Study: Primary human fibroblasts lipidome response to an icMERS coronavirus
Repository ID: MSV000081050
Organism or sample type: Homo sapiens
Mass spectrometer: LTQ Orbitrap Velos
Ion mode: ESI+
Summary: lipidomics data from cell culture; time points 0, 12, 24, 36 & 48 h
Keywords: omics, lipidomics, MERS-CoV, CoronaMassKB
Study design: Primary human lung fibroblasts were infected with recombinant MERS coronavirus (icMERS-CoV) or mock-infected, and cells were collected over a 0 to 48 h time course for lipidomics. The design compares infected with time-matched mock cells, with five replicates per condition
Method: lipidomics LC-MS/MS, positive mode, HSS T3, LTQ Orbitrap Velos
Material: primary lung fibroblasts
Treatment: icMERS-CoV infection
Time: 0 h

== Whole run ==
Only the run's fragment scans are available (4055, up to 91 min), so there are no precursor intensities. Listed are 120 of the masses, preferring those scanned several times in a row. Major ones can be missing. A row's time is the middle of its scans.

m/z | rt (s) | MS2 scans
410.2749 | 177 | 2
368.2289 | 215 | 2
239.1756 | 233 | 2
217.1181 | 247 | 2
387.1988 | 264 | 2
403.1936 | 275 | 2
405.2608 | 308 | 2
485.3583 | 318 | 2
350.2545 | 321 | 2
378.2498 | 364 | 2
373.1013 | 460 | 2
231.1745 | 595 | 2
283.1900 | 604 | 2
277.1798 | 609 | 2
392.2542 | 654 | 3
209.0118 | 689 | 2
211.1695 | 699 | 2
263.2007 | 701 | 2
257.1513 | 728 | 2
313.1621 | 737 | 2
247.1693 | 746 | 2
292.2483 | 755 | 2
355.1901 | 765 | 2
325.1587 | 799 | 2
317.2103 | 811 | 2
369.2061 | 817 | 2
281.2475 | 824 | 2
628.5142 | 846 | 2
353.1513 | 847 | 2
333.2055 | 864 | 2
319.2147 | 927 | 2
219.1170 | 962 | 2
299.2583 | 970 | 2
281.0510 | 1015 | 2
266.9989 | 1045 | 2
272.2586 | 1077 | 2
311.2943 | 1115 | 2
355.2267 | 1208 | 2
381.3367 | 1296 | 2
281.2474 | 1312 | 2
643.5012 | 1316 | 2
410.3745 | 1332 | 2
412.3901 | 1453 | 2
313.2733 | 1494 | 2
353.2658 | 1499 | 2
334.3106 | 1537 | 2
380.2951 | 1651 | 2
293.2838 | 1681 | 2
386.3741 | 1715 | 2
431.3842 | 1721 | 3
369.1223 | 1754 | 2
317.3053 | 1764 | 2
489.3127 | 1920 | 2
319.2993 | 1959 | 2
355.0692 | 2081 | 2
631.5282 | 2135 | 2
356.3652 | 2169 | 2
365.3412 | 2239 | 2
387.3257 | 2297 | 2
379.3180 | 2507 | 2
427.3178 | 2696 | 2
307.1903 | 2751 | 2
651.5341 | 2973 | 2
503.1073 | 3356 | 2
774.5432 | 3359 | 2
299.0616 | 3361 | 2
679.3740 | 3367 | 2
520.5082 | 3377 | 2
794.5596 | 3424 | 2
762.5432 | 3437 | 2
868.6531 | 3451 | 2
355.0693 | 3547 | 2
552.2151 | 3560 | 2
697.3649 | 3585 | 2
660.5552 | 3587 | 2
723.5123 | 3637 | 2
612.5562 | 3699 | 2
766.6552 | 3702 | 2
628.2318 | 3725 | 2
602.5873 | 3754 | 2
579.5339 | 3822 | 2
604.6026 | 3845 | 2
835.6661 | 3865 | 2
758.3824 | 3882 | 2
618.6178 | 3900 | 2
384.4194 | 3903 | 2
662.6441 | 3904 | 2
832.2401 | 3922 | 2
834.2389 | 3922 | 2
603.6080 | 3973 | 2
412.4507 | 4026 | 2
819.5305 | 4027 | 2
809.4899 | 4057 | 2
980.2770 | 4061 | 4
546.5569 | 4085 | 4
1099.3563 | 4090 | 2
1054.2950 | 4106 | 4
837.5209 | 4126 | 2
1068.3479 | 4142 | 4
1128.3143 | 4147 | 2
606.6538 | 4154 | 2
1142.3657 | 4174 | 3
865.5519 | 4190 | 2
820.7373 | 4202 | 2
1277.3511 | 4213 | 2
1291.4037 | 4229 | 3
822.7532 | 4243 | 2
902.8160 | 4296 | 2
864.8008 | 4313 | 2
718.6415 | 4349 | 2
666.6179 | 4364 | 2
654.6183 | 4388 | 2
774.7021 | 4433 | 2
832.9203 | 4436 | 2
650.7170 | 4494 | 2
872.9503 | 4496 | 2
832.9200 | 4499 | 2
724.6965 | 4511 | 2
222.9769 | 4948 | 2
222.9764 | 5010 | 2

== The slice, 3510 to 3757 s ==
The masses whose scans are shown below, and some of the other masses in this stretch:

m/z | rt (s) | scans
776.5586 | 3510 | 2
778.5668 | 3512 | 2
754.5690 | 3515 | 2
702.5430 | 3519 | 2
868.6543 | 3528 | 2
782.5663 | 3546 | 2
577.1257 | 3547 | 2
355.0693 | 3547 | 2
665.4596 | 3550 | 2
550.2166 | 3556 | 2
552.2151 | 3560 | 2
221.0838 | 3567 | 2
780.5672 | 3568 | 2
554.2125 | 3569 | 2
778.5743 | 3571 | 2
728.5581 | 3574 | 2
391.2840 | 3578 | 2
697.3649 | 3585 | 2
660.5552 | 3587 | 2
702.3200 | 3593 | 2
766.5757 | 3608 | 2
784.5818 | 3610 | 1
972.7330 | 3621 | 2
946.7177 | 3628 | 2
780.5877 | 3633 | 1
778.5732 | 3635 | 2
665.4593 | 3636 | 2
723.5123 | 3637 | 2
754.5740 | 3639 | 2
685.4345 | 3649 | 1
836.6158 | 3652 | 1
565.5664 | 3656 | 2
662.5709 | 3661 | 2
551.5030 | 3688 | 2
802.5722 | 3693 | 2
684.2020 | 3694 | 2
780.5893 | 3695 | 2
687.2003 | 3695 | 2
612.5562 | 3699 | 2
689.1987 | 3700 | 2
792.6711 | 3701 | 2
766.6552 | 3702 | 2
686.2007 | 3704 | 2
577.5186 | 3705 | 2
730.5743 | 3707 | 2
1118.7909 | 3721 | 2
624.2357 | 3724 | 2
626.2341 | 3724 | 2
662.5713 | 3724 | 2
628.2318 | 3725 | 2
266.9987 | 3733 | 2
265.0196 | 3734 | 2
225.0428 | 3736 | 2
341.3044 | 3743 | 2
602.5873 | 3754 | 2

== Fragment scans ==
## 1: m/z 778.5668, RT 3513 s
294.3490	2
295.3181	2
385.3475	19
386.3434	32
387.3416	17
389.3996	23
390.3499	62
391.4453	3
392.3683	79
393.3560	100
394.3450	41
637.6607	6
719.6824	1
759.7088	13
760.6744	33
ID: Best ion formula, uncertain: C45H79NO7P+. The selected precursor is its M+2 isotope peak.

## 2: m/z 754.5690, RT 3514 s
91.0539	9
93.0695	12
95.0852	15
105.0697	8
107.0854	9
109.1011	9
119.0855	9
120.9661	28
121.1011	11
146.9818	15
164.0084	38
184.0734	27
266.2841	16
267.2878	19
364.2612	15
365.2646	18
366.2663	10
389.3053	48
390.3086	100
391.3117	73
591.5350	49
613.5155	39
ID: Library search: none. Formula: undetermined. Fragments with one fitting formula: 121.1011 C9H13+, 119.0855 C9H11+, 109.1011 C8H13+, 107.0854 C8H11+, 105.0697 C8H9+, 95.0852 C7H11+, 93.0695 C7H9+, 91.0539 C7H7+.

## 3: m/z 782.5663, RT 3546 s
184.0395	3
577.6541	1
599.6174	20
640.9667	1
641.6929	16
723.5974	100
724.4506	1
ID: The ion is C42H82NNaO8P+. A better scan would help confirm this.

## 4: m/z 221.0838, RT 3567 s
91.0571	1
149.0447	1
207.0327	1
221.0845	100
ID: Likely siloxane background ion.

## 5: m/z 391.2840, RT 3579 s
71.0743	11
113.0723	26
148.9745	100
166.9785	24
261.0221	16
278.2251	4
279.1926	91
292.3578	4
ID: Best ion formula, uncertain: C24H39O4+. Some main peaks are unassigned, so the spectrum may be mixed.

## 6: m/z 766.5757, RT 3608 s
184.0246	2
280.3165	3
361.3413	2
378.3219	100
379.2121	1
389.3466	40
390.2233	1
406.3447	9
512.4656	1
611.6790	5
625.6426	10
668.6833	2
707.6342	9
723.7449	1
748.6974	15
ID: The ion is C44H81NO7P+. A better scan would help confirm this.

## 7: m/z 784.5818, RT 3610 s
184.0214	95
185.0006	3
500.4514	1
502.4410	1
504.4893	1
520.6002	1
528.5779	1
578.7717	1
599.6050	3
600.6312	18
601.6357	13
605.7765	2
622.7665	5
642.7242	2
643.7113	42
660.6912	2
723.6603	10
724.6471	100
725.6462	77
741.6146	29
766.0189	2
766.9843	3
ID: Best ion formula, uncertain: C42H84NNaO8P+. Some main peaks are unassigned, so the spectrum may be mixed.

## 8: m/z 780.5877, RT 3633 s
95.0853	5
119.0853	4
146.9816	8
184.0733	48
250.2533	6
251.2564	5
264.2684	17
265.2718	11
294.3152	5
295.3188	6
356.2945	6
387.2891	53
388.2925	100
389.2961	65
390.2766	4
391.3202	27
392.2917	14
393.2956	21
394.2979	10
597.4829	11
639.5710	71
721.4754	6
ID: Best ion formula, uncertain: C45H83NO7P+. A better scan would help confirm this.
Fragment ions:
  639.5710 C43H75O3+ (loss of C2H8NO4P)
  597.4829 C32H70O7P+ (loss of C13H13N)
  392.2917 C20H43NO4P+
  391.3202 C25H43O3+
  390.2766 C20H41NO4P+
  387.2891 C25H39O3+
  356.2945 C24H38NO+
  294.3152 C20H40N+
  264.2684 C18H34N+
  250.2533 C17H32N+
  184.0733 C5H15NO4P+
  119.0853 C9H11+
  95.0853 C7H11+

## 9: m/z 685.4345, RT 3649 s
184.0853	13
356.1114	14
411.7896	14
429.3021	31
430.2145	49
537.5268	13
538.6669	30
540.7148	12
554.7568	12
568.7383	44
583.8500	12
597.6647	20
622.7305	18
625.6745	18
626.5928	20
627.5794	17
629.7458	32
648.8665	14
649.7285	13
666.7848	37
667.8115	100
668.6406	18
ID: The ion is C42H63NaO4P+. Another ion of the same compound would help confirm this.

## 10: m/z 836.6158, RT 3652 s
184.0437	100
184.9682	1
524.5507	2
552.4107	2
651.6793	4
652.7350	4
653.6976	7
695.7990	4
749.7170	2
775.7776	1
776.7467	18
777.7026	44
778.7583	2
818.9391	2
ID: Best ion formula, uncertain: C48H87NO8P+.
Fragment ions:
  651.6793 C47H87+ (loss of CNO8P)

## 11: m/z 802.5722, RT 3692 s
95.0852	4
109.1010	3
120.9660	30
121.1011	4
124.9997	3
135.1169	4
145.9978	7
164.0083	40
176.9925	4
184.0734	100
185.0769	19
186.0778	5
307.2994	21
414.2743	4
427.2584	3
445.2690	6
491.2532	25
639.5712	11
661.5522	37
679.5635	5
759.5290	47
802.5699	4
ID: Best ion formula, uncertain: C45H82NNaO7P+. Likely class: Glycerophospholipids.
Fragment ions:
  802.5699 C45H82NNaO7P+ (precursor)
  759.5290 C43H77NaO7P+ (loss of C2H5N)
  661.5522 C43H74NaO3+ (loss of C2H8NO4P)
  639.5712 C43H75O3+ (loss of C2H7NNaO4P)
  491.2532 C25H41NaO6P+
  445.2690 C21H43NaO6P+
  414.2743 C20H42NNaO4P+
  307.2994 C21H39O+
  164.0083 C2H8NNaO4P+
  145.9978 C2H6NNaO3P+
  95.0852 C7H11+

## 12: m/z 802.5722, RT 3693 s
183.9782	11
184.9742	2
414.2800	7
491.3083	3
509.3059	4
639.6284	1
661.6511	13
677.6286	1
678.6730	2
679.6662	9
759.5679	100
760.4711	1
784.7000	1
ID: Ion C45H82NNaO7P+, likely [M+Na]+ of C45H82NO7P; structure open. Likely class: Glycerophospholipids. A better scan would help confirm this.
Fragment ions:
  759.5679 C44H81NaO6P+ (loss of HNCO)
  414.2800 C29H36NO+

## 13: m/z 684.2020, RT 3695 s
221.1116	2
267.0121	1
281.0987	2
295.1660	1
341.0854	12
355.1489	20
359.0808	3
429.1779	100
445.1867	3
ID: Likely siloxane background ion. A better scan would help confirm this.

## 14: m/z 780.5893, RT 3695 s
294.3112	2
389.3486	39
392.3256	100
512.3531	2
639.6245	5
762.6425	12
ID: Appears at about the same time as scan 12, and the two masses fit one molecule, C45H82NO7P, as [M+Na]+ there and [M+H]+ here. So this ion is probably C45H83NO7P+.

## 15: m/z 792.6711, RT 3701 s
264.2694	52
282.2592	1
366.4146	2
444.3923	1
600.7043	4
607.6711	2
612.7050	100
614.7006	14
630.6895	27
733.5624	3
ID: Best ion formula, uncertain: C48H90NO7+. Some main peaks are unassigned, so the spectrum may be mixed.

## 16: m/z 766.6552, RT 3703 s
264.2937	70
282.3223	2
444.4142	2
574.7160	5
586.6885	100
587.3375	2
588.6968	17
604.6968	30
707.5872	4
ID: The ion is C46H88NO7+. A better scan would help confirm this. Some main peaks are unassigned, so the spectrum may be mixed.

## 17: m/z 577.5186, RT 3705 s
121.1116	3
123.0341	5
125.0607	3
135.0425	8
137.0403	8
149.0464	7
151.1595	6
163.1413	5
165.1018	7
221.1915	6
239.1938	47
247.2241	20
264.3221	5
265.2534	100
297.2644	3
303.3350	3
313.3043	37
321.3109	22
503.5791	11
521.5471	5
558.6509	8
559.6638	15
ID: Best ion formula, uncertain: C37H69O4+.

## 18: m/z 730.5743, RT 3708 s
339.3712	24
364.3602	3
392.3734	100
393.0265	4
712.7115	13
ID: The ion is C41H81NO7P+. A better scan would help confirm this. Some main peaks are unassigned, so the spectrum may be mixed.

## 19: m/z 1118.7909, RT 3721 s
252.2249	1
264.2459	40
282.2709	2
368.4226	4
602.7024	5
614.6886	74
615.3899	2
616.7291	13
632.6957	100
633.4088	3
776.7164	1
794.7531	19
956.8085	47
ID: The ion is C60H112NO17+. A better scan would help confirm this.

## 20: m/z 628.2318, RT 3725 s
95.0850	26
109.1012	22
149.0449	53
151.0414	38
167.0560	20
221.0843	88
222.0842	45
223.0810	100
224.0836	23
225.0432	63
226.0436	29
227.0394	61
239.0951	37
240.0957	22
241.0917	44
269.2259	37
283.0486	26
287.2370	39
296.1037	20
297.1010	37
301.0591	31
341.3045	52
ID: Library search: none. Formula: undetermined. Fragments with one fitting formula: 167.0560 C6H7N4O2+, 109.1012 C8H13+, 95.0850 C7H11+.

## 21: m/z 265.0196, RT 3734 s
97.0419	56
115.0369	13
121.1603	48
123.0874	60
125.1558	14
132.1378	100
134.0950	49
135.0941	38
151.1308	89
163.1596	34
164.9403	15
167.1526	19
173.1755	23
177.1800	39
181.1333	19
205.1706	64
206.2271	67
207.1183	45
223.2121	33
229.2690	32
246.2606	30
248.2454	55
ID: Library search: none. Formula: undetermined.

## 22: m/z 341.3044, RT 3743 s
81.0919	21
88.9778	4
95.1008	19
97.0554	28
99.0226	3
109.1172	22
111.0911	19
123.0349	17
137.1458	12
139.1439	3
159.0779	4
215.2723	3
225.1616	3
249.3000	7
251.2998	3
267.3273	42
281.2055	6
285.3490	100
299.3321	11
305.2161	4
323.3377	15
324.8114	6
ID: The ion is C21H41O3+. A better scan would help confirm this. Some main peaks are unassigned, so the spectrum may be mixed.

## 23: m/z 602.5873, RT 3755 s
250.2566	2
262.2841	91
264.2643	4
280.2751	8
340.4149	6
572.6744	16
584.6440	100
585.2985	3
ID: The ion is C40H76NO2+. A better scan would help confirm this. Some main peaks are unassigned, so the spectrum may be mixed.

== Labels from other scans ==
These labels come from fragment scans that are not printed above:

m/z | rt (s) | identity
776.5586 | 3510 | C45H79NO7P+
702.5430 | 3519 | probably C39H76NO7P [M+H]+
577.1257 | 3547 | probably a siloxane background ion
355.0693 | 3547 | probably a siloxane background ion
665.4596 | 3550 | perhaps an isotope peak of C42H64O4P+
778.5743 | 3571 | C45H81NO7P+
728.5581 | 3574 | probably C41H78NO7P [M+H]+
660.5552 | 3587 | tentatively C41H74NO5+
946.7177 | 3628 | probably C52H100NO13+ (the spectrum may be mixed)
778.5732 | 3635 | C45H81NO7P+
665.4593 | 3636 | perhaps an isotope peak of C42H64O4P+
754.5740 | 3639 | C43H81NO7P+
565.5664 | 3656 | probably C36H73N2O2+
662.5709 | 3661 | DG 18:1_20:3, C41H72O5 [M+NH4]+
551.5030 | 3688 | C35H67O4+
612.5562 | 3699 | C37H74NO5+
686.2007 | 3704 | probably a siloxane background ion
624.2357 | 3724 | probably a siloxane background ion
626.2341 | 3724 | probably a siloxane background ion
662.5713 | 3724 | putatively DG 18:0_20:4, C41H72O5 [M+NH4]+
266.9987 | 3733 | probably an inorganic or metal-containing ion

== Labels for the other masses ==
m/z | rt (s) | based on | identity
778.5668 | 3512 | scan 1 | perhaps an isotope peak of C45H79NO7P+
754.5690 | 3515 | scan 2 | unknown
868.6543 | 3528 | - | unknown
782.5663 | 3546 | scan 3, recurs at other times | probably C42H82NNaO8P+ (perhaps background, or a peak's tail)
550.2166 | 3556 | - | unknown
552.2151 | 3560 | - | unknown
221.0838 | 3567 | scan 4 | probably a siloxane background ion
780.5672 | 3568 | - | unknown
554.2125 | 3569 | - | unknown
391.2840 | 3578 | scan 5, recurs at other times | tentatively C24H39O4+ (the spectrum may be mixed) (perhaps background, or a peak's tail)
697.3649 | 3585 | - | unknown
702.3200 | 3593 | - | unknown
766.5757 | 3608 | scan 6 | probably C44H81NO7P+
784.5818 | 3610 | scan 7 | tentatively C42H84NNaO8P+ (the spectrum may be mixed)
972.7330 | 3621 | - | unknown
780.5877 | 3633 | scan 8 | tentatively C45H83NO7P+
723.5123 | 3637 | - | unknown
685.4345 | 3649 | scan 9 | probably C42H63NaO4P+
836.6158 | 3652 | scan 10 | tentatively C48H87NO8P+
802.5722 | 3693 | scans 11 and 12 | probably C45H82NO7P [M+Na]+
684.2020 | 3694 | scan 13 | probably a siloxane background ion
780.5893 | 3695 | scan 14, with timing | probably [M+H]+ of the molecule that gives 802.5722 (C45H82NO7P)
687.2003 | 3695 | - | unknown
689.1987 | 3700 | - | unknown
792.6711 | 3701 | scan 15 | tentatively C48H90NO7+ (the spectrum may be mixed)
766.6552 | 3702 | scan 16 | probably C46H88NO7+ (the spectrum may be mixed)
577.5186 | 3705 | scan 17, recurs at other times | tentatively C37H69O4+ (perhaps background, or a peak's tail)
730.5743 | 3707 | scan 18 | probably C41H81NO7P+ (the spectrum may be mixed)
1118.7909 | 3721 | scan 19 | probably C60H112NO17+
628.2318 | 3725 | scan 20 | unknown
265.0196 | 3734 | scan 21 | unknown
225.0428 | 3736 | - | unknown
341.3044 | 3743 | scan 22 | probably C21H41O3+ (the spectrum may be mixed)
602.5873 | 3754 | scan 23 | probably C40H76NO2+ (the spectrum may be mixed)

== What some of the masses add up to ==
- At 3693 s, 2 masses probably come from one molecule, C45H82NO7P: 802.5722 [M+Na]+ and 780.5893 [M+H]+.